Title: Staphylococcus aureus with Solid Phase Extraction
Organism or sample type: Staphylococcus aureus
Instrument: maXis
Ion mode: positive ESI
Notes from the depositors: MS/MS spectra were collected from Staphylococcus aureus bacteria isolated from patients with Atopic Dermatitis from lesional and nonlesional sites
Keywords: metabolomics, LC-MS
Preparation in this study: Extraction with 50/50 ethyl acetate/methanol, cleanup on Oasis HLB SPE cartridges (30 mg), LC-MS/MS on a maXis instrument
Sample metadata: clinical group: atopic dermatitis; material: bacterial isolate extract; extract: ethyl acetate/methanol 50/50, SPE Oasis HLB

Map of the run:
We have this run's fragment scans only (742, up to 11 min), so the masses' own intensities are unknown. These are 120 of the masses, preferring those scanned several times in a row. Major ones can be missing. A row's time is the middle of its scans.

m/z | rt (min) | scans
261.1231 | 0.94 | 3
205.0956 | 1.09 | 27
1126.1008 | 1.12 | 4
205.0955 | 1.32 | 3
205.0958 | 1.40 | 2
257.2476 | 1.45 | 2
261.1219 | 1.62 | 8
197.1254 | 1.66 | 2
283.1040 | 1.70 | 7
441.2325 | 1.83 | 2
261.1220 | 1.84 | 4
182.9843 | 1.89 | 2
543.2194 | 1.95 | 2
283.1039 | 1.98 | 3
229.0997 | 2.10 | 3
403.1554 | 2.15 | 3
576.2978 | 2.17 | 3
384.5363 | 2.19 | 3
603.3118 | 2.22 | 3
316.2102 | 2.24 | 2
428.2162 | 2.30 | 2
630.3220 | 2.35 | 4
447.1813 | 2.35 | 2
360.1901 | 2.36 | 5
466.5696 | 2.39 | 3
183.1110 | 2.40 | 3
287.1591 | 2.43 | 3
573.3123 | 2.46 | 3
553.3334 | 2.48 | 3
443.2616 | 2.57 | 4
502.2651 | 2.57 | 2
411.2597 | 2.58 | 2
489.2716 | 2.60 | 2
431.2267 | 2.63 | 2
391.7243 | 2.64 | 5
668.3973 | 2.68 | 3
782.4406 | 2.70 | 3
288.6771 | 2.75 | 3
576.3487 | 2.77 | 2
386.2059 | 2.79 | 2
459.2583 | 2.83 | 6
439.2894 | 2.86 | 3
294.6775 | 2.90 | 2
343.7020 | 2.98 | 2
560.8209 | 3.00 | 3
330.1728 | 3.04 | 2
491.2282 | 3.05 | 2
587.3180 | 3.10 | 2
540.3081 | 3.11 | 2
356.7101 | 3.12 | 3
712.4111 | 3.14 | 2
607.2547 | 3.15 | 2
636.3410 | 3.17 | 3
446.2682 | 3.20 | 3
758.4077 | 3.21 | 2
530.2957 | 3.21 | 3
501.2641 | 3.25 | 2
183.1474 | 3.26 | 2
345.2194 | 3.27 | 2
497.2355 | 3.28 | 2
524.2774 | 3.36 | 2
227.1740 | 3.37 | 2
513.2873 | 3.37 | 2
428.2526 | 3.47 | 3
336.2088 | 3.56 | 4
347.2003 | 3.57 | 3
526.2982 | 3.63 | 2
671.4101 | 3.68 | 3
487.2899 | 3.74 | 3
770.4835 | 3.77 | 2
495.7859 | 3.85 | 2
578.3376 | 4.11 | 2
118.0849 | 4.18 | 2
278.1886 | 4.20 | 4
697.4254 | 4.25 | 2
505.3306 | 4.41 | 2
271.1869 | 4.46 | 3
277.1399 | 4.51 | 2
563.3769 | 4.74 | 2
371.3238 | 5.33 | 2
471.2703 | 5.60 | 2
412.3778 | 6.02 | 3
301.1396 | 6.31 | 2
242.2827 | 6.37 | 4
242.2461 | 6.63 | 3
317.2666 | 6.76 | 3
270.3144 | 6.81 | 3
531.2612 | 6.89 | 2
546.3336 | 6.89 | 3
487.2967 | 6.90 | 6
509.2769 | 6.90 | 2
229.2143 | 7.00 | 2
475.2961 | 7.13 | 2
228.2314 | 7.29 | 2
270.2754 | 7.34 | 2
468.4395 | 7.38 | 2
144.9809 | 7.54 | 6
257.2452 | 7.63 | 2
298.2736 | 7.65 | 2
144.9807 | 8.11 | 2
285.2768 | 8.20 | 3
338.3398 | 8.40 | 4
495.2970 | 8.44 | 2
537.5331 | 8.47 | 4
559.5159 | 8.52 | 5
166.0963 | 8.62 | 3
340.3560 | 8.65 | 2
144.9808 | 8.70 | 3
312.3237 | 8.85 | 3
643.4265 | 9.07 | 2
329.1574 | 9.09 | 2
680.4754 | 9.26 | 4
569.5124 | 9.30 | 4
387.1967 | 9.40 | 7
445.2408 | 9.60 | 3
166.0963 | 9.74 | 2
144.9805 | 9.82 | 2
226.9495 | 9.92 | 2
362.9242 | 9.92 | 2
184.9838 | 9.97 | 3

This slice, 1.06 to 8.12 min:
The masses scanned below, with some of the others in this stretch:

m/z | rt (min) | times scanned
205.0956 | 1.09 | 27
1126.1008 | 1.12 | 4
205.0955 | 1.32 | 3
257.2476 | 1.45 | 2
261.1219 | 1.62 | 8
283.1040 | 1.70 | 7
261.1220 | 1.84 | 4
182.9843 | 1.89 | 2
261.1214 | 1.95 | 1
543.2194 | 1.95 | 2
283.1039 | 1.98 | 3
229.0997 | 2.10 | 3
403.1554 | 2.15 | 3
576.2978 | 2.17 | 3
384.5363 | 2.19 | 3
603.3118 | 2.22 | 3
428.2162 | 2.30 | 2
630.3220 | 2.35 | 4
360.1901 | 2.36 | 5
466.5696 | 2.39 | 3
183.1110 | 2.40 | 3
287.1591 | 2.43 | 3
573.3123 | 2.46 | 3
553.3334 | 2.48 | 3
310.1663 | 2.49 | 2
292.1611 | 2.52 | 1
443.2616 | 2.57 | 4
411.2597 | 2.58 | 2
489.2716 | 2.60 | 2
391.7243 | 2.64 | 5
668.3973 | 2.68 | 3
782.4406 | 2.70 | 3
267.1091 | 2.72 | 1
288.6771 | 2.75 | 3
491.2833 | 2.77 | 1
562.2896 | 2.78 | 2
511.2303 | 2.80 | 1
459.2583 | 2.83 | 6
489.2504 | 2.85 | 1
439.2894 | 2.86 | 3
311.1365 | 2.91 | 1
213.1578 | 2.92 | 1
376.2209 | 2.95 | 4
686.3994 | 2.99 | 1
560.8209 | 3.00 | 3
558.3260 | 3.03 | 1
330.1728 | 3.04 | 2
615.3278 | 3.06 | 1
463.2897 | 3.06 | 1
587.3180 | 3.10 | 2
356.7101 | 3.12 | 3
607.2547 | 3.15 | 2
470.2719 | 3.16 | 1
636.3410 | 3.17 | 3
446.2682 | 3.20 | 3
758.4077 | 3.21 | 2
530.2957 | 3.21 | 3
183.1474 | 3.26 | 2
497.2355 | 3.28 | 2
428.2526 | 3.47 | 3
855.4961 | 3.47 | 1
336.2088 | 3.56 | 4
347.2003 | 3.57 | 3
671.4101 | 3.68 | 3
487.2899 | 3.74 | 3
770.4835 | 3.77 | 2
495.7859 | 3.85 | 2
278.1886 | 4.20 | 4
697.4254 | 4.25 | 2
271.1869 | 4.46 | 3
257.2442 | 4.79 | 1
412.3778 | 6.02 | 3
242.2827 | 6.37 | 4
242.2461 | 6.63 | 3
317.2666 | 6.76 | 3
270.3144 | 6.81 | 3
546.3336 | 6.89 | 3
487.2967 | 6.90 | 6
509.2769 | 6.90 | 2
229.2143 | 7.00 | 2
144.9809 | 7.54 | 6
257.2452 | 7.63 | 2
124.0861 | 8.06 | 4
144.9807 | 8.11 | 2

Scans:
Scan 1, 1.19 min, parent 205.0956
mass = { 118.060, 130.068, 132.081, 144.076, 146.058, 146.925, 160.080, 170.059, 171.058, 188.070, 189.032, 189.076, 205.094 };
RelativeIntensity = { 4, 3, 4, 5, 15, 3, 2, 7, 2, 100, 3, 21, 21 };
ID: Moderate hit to Tryptophan, NC(Cc1c[nH]c2ccccc12)C(=O)O; C11H12N2O2 as [M+H]+. The formula is firmer than the structure. Ambiguous: O=C(O)CNCc1c[nH]c2ccccc12 fits too.
Annotated peaks: 132.081 C9H10N+ loss of C2H3NO2; 146.058 C9H8NO+ loss of C2H5NO; 170.059 C11H8NO+ loss of H2O + NH3; 188.070 C11H10NO2+ loss of NH3

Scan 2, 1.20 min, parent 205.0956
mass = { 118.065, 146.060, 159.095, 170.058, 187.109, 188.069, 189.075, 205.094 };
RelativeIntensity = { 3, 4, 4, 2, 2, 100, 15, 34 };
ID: [M+H]+ of Tryptophan (C11H12N2O2); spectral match. c12ccccc1[nH]cc2CC(N)C(=O)O Alternative with the same formula: O=C(O)CNCc1c[nH]c2ccccc12.
Annotated peaks: 118.065 C8H8N+ loss of C3H5NO2; 146.060 C9H8NO+ loss of C2H5NO; 170.058 C11H8NO+ loss of H2O + NH3; 188.069 C11H10NO2+ loss of NH3; 205.094 precursor

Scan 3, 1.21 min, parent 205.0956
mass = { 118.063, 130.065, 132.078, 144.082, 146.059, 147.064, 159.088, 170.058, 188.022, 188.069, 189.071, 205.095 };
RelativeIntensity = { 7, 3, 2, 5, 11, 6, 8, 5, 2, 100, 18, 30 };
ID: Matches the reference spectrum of Tryptophan. Formula C11H12N2O2, ion [M+H]+, structure c1ccc2c(CC(N)C(=O)O)c[nH]c2c1. Alternative with the same formula: O=C(O)CNCc1c[nH]c2ccccc12.
Annotated peaks: 118.063 C8H8N+ loss of C3H5NO2; 144.082 C10H10N+ loss of CH3NO2; 146.059 C9H8NO+ loss of C2H5NO; 170.058 C11H8NO+ loss of H2O + NH3; 188.069 C11H10NO2+ loss of NH3; 205.095 precursor

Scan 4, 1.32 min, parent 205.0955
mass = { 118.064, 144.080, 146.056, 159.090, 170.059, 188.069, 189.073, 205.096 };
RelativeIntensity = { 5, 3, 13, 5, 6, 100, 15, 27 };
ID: C11H12N2O2, seen as [M+H]+. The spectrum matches Tryptophan, NC(Cc1c[nH]c2ccccc12)C(=O)O (MSI level 2). The isomer O=C(O)CNCc1c[nH]c2ccccc12 fits about as well.
Annotated peaks: 118.064 C8H8N+ loss of C3H5NO2; 144.080 C10H10N+ loss of CH3NO2; 159.090 C10H11N2+ loss of CH2O2; 170.059 C11H8NO+ loss of H2O + NH3; 188.069 C11H10NO2+ loss of NH3; 205.096 precursor

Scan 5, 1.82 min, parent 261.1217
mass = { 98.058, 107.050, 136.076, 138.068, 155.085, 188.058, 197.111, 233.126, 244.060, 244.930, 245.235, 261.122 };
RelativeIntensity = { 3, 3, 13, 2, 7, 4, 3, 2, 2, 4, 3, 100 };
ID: Composition C14H17N2O3+; not identified further. Class: Carboxylic acids and derivatives. Possibly formed in the source.
Annotated peaks: 98.058 C5H8NO+ loss of C9H9NO2; 107.050 C7H7O+ loss of C7H10N2O2; 136.076 C8H10NO+ loss of C6H7NO2; 155.085 C12H11+ loss of C2H6N2O3; 233.126 C13H17N2O2+ loss of CO; 261.122 precursor

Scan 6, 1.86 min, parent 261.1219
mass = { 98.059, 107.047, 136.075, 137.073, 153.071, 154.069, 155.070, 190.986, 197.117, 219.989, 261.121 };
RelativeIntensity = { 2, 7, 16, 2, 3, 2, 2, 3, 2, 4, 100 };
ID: Composition C14H17N2O3+; not identified further. Possibly formed in the source.
Annotated peaks: 98.059 C5H8NO+ loss of C9H9NO2; 107.047 C7H7O+ loss of C7H10N2O2; 136.075 C8H10NO+ loss of C6H7NO2; 153.071 C12H9+ loss of C2H8N2O3; 155.070 C8H11O3+ loss of C6H6N2; 261.121 precursor

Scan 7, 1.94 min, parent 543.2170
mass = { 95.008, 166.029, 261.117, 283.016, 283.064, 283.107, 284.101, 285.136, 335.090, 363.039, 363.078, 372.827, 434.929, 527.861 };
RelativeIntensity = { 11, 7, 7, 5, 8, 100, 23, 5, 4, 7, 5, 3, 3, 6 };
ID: Composition C28H32N4NaO6+; not identified further.

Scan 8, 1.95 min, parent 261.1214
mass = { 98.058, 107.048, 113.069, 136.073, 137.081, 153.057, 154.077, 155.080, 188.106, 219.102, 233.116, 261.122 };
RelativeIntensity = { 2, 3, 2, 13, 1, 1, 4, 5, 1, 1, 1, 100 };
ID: Likely cyclo(tyrosyl-prolyl), O=C1NC(Cc2ccc(O)cc2)C(=O)N2CCCC12 or a close isomer (C14H16N2O3, [M+H]+).

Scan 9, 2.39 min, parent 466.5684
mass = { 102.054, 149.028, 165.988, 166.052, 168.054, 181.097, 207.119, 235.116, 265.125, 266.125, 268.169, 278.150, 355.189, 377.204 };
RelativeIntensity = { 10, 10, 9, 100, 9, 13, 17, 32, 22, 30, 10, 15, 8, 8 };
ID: By mass alone: 102.054 C4H8NO2+.

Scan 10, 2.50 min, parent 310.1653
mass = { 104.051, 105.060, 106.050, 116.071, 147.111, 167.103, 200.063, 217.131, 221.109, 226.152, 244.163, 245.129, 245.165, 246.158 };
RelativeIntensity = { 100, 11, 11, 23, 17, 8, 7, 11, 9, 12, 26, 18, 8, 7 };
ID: By mass alone: 147.111 C6H15N2O2+, 116.071 C5H10NO2+.

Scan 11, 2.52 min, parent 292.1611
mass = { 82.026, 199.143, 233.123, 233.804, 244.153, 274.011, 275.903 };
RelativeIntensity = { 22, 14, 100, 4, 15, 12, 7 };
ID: Unknown.

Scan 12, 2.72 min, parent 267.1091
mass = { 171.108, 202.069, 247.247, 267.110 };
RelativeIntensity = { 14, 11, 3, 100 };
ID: Best ion formula, uncertain: C16H15N2O2+. A better scan would help confirm this.

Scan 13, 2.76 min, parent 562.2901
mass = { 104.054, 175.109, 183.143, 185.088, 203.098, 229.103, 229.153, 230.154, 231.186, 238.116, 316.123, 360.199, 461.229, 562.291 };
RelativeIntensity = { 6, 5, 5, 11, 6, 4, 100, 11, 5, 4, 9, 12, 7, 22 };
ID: Ion C24H44N5O8S+, likely [M+H]+ of C24H43N5O8S; structure open.
Annotated peaks: 104.054 C4H10NS+; 229.153 C11H21N2O3+; 461.229 C21H37N2O7S+ loss of C3H7N3O; 562.291 precursor

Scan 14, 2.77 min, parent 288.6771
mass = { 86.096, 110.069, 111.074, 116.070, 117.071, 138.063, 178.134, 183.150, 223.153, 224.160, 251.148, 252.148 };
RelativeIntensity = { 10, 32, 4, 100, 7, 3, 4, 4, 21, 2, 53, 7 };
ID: By mass alone: 86.096 C5H12N+.

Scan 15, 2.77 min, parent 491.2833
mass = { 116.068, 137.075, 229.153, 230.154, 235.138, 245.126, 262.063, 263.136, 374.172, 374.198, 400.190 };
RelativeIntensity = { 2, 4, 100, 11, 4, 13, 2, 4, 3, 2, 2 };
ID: Tentatively tyrosyl-l-valyl-l-prolyl-l-leucine, CC(C)CC(NC(=O)C1CCCN1C(=O)C(NC(=O)C(N)Cc1ccc(O)cc1)C(C)C)C(=O)O or a related isomer (C25H38N4O6, [M+H]+).
Annotated peaks: 229.153 C11H21N2O3+; 235.138 C8H19N4O4+
Structure candidates for C25H38N4O6 [M+H]+, most likely first: tyrosyl-l-valyl-l-prolyl-l-leucine, CC(C)CC(NC(=O)C1CCCN1C(=O)C(NC(=O)C(N)Cc1ccc(O)cc1)C(C)C)C(=O)O 0.24; CCC(C)C(NC(=O)C1CCCN1C(=O)C(NC(=O)C(N)Cc1ccc(O)cc1)C(C)C)C(=O)O (in silico) 0.04; other 0.72

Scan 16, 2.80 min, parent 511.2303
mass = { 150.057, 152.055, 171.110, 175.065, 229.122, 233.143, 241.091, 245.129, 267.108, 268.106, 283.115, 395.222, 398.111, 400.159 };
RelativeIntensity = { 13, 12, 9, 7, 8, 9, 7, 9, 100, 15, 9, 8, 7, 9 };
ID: Best ion formula, uncertain: C28H32N4NaO4+. Another ion of the same compound would help confirm this.
Annotated peaks: 229.122 C15H17O2+; 398.111 C21H17N3NaO4+ loss of C7H15N; 400.159 C22H23N3NaO3+ loss of C6H9NO

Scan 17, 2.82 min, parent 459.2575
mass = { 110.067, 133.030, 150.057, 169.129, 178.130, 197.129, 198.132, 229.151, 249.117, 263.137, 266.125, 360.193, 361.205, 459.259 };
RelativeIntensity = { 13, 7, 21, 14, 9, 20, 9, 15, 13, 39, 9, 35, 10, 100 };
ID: Ion C24H35N4O5+, likely [M+H]+ of C24H34N4O5; structure open. A better scan would help confirm this.
Annotated peaks: 197.129 C10H17N2O2+; 249.117 C8H17N4O5+; 361.205 C22H25N4O+; 459.259 precursor
Structure candidates for C24H34N4O5 [M+H]+, most likely first: CC(C)C(N)C(=O)N1CCCC1C(=O)N1CCCC1C(=O)NC(Cc1ccccc1)C(=O)O (in silico) 0.21; other 0.79

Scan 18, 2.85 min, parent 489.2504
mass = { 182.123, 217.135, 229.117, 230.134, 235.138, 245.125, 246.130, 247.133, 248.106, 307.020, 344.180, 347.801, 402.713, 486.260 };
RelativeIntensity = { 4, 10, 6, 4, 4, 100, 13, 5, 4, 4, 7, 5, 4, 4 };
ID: Composition C28H33N4O4+; not identified further. A better scan would help confirm this.
Annotated peaks: 217.135 C13H17N2O+; 229.117 C10H17N2O4+; 248.106 C17H14NO+

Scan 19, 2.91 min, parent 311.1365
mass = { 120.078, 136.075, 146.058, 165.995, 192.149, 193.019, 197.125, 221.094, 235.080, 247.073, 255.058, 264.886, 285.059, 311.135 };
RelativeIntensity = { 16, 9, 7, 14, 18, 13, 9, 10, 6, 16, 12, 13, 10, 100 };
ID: Best ion formula, uncertain: C18H19N2O3+. A better scan would help confirm this.

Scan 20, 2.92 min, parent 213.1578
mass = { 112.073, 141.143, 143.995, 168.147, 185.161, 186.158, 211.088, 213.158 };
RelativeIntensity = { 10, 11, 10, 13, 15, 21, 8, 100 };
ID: Best ion formula, uncertain: C11H21N2O2+. A better scan would help confirm this.

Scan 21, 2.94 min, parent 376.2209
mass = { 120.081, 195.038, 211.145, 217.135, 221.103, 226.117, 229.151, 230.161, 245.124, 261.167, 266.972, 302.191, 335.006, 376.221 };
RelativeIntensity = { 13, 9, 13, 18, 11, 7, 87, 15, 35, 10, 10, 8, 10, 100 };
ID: Best ion formula, uncertain: C20H30N3O4+.

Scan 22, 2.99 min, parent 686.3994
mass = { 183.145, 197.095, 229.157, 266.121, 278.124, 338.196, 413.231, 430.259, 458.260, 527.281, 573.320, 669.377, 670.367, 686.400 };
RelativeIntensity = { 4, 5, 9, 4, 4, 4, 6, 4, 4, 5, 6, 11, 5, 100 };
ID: Best ion formula, uncertain: C33H52N9O7+. This spectrum alone may not be enough to confirm it.
Annotated peaks: 197.095 C14H13O+; 229.157 C16H21O+; 527.281 C28H39N4O6+ loss of C5H13N5O; 669.377 C33H49N8O7+ loss of NH3; 670.367 C32H48N9O7+ loss of CH4; 686.400 precursor
Structure candidates for C33H51N9O7 [M+H]+, most likely first: CCC(C)C(NC(=O)C1CCCN1C(=O)C(Cc1ccccc1)NC(=O)C1CCCN1C(=O)CNC(=O)C(N)CCCNC(=N)N)C(=O)O 0.29; other 0.71

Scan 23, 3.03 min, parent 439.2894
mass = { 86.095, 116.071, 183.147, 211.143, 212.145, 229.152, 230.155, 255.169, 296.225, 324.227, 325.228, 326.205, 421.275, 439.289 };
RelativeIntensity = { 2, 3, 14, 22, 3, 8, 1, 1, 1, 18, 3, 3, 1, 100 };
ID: Ion C22H39N4O5+, likely [M+H]+ of C22H38N4O5; structure open.
Annotated peaks: 86.095 C5H12N+; 116.071 C5H10NO2+; 183.147 C10H19N2O+; 211.143 C11H19N2O2+; 229.152 C11H21N2O3+; 255.169 C13H23N2O3+ loss of C9H16N2O2; 324.227 C17H30N3O3+ loss of C5H9NO2; 326.205 C16H28N3O4+ loss of C6H11NO; 421.275 C22H37N4O4+ loss of H2O; 439.289 precursor
Structure candidates for C22H38N4O5 [M+H]+, most likely first: CC(C)CC(N)C(=O)N1CCCC1C(=O)NC(CC(C)C)C(=O)N1CCCC1C(=O)O (in silico) 0.07; CCC(C)C(N)C(=O)N1CCCC1C(=O)NC(CC(C)C)C(=O)N1CCCC1C(=O)O (in silico) 0.04; CCC(C)C(NC(=O)C1CCCN1C(=O)C(N)CC(C)C)C(=O)N1CCCC1C(=O)O (in silico) 0.03; other 0.86

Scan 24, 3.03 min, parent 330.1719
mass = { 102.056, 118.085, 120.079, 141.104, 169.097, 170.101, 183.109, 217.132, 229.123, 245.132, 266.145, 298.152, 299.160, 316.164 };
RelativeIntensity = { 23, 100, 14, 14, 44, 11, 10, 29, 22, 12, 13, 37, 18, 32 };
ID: By mass alone: 118.085 C5H12NO2+, 102.056 C4H8NO2+.

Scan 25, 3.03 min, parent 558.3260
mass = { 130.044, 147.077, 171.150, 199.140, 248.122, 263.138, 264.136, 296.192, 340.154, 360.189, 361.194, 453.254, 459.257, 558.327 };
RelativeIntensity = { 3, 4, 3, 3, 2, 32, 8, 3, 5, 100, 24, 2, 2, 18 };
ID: Likely CC(C)C(N)C(=O)NC(C(=O)N1CCCC1C(=O)N1CCCC1C(=O)NC(Cc1ccccc1)C(=O)O)C(C)C or a close isomer (C29H43N5O6, [M+H]+).
Annotated peaks: 147.077 C5H11N2O3+; 263.138 C14H19N2O3+; 340.154 C20H22NO4+; 558.327 precursor

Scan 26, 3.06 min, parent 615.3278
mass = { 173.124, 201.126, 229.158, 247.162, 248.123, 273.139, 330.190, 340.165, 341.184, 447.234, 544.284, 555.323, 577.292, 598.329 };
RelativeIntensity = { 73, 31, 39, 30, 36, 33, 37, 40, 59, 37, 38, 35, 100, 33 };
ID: Unknown.

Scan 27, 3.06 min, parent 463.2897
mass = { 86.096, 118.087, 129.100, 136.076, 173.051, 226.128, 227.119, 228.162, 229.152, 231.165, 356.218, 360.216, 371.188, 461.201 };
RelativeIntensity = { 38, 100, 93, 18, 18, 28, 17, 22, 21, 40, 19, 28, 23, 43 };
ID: By mass alone: 118.087 C5H12NO2+, 86.096 C5H12N+. Often a marker: 86.096 (leucine or isoleucine immonium); isomers are possible.

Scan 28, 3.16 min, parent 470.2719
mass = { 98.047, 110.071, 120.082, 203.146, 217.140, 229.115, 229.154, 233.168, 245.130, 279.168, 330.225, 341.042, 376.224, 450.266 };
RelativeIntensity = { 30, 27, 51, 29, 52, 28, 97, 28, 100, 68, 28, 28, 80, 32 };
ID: Neutral losses: HF to 450.266.

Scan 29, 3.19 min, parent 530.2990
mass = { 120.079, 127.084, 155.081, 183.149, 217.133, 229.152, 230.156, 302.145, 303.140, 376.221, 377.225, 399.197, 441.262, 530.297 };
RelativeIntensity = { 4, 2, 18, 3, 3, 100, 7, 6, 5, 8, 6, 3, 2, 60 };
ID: Ion C27H40N5O6+, likely [M+H]+ of C27H39N5O6; structure open.
Annotated peaks: 155.081 C7H11N2O2+; 302.145 C11H20N5O5+; 530.297 precursor
Structure candidates for C27H39N5O6 [M+H]+, most likely first: CCC(C)C(NC(=O)C1CCCN1C(=O)C(Cc1ccccc1)NC(=O)C1CCCN1C(=O)CN)C(=O)O 0.45; CC(C)CC(NC(=O)C1CCCN1C(=O)C(Cc1ccccc1)NC(=O)C1CCCN1C(=O)CN)C(=O)O 0.14; other 0.41

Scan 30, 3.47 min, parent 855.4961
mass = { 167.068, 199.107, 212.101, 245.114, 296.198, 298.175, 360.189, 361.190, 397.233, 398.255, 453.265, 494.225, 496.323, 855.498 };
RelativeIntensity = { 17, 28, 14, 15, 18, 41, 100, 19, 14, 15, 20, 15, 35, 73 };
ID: Best ion formula, uncertain: C43H67N8O10+.
Annotated peaks: 199.107 C9H15N2O3+; 855.498 precursor
Structure candidates for C43H66N8O10 [M+H]+, most likely first: CC(C)C(NC(=O)C(NC(=O)C1CCCN1C(=O)C(N)C(C)O)C(C)C)C(=O)NC(C(=O)N1CCCC1C(=O)N1CCCC1C(=O)NC(Cc1ccccc1)C(=O)O)C(C)C 0.18; other 0.82

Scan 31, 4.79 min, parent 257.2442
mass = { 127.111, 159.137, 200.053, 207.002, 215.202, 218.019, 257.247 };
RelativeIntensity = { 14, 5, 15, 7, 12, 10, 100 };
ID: Best ion formula, uncertain: C16H33O2+. A better scan would help confirm this.

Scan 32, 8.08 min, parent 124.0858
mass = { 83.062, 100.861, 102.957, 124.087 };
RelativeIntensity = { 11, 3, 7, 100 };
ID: Composition C6H10N3+; not identified further. Possibly formed in the source.
Annotated peaks: 83.062 C4H7N2+ loss of C2H3N; 124.087 precursor

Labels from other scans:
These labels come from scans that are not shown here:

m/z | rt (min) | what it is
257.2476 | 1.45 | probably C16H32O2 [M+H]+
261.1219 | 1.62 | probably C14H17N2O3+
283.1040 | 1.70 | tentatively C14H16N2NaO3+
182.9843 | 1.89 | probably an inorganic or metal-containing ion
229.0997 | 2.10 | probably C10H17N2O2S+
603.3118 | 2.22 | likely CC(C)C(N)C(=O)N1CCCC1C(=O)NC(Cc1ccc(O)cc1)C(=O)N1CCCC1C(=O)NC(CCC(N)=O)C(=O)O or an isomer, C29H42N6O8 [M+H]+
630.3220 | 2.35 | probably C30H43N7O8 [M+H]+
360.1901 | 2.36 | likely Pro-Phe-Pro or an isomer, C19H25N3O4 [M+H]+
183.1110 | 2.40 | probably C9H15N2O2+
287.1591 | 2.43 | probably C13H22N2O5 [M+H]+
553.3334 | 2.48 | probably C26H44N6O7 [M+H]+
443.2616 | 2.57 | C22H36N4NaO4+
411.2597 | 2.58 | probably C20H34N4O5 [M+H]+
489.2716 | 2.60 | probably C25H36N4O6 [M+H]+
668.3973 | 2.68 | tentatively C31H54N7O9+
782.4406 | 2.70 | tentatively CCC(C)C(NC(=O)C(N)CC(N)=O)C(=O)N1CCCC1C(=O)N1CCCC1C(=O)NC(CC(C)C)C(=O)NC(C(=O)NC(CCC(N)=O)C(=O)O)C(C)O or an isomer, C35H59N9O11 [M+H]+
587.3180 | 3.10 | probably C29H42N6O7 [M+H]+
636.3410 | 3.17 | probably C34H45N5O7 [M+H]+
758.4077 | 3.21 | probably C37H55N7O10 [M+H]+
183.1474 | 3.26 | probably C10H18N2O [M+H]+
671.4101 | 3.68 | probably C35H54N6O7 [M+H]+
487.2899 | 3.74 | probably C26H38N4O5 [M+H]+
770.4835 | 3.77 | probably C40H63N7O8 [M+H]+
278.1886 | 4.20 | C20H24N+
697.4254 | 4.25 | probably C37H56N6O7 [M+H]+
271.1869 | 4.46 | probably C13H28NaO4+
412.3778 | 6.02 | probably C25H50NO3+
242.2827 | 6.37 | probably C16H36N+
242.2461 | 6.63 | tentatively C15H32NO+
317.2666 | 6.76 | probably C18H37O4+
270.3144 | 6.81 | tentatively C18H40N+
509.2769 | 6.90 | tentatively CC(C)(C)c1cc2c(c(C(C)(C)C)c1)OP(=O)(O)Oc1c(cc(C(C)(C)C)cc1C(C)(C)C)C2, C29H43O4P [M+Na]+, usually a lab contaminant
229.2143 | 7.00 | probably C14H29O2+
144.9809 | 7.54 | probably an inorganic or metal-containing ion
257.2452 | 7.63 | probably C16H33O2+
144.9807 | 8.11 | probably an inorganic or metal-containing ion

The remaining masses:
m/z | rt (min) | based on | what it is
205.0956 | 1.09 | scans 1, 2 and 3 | putatively Tryptophan or an isomer, C11H12N2O2 [M+H]+
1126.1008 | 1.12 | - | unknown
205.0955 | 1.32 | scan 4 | putatively Tryptophan or an isomer, C11H12N2O2 [M+H]+
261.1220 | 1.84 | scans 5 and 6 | C14H17N2O3+
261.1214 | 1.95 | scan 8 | likely cyclo(tyrosyl-prolyl) or an isomer, C14H16N2O3 [M+H]+
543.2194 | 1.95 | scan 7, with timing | probably [2M+Na]+ of the molecule that gives 261.1214 (likely cyclo(tyrosyl-prolyl) or an isomer)
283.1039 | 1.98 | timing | probably [M+Na]+ of the molecule that gives 261.1214 (likely cyclo(tyrosyl-prolyl) or an isomer)
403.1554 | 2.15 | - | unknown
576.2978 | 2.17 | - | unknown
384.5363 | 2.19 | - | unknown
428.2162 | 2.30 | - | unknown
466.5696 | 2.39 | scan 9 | unknown
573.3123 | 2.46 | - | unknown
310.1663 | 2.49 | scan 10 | unknown
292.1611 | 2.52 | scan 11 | unknown
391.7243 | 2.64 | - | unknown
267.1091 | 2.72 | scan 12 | tentatively C16H15N2O2+
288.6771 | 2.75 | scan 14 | unknown
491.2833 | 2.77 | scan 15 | tentatively tyrosyl-l-valyl-l-prolyl-l-leucine or an isomer, C25H38N4O6 [M+H]+
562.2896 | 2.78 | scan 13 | probably C24H43N5O8S [M+H]+
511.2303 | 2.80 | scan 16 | tentatively C28H32N4NaO4+
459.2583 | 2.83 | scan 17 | probably C24H34N4O5 [M+H]+
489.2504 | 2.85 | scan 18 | probably C28H33N4O4+
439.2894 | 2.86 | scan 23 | probably C22H38N4O5 [M+H]+
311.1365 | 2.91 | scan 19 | tentatively C18H19N2O3+
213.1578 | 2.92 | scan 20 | tentatively C11H21N2O2+
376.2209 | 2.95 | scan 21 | tentatively C20H30N3O4+
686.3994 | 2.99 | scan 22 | tentatively C33H52N9O7+
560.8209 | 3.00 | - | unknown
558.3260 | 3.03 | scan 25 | likely CC(C)C(N)C(=O)NC(C(=O)N1CCCC1C(=O)N1CCCC1C(=O)NC(Cc1ccccc1)C(=O)O)C(C)C or an isomer, C29H43N5O6 [M+H]+
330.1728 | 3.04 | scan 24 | unknown
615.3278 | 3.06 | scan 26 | unknown
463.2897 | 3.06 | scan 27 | unknown
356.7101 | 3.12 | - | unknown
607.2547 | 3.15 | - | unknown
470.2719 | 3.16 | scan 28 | unknown
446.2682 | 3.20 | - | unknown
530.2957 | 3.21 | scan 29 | probably C27H39N5O6 [M+H]+
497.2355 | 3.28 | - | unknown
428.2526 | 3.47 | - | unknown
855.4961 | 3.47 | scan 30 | tentatively C43H67N8O10+
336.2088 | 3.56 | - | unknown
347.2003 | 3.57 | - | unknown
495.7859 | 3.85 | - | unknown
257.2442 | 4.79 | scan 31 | tentatively C16H33O2+
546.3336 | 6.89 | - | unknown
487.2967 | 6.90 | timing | probably [M+H]+ of the molecule that gives 509.2769 (C29H43O4P), usually a lab contaminant
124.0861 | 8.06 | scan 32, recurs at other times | probably C6H10N3+ (perhaps background, or a peak's tail)

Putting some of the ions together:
- At 1.95 min, 3 masses probably come from one molecule, likely cyclo(tyrosyl-prolyl) or an isomer (C14H16N2O3): 261.1214 [M+H]+, 283.1039 [M+Na]+ and 543.2194 [2M+Na]+.
- At 6.90 min, 2 masses probably come from one molecule, tentatively CC(C)(C)c1cc2c(c(C(C)(C)C)c1)OP(=O)(O)Oc1c(cc(C(C)(C)C)cc1C(C)(C)C)C2 (C29H43O4P), usually a lab contaminant: 509.2769 [M+Na]+ and 487.2967 [M+H]+.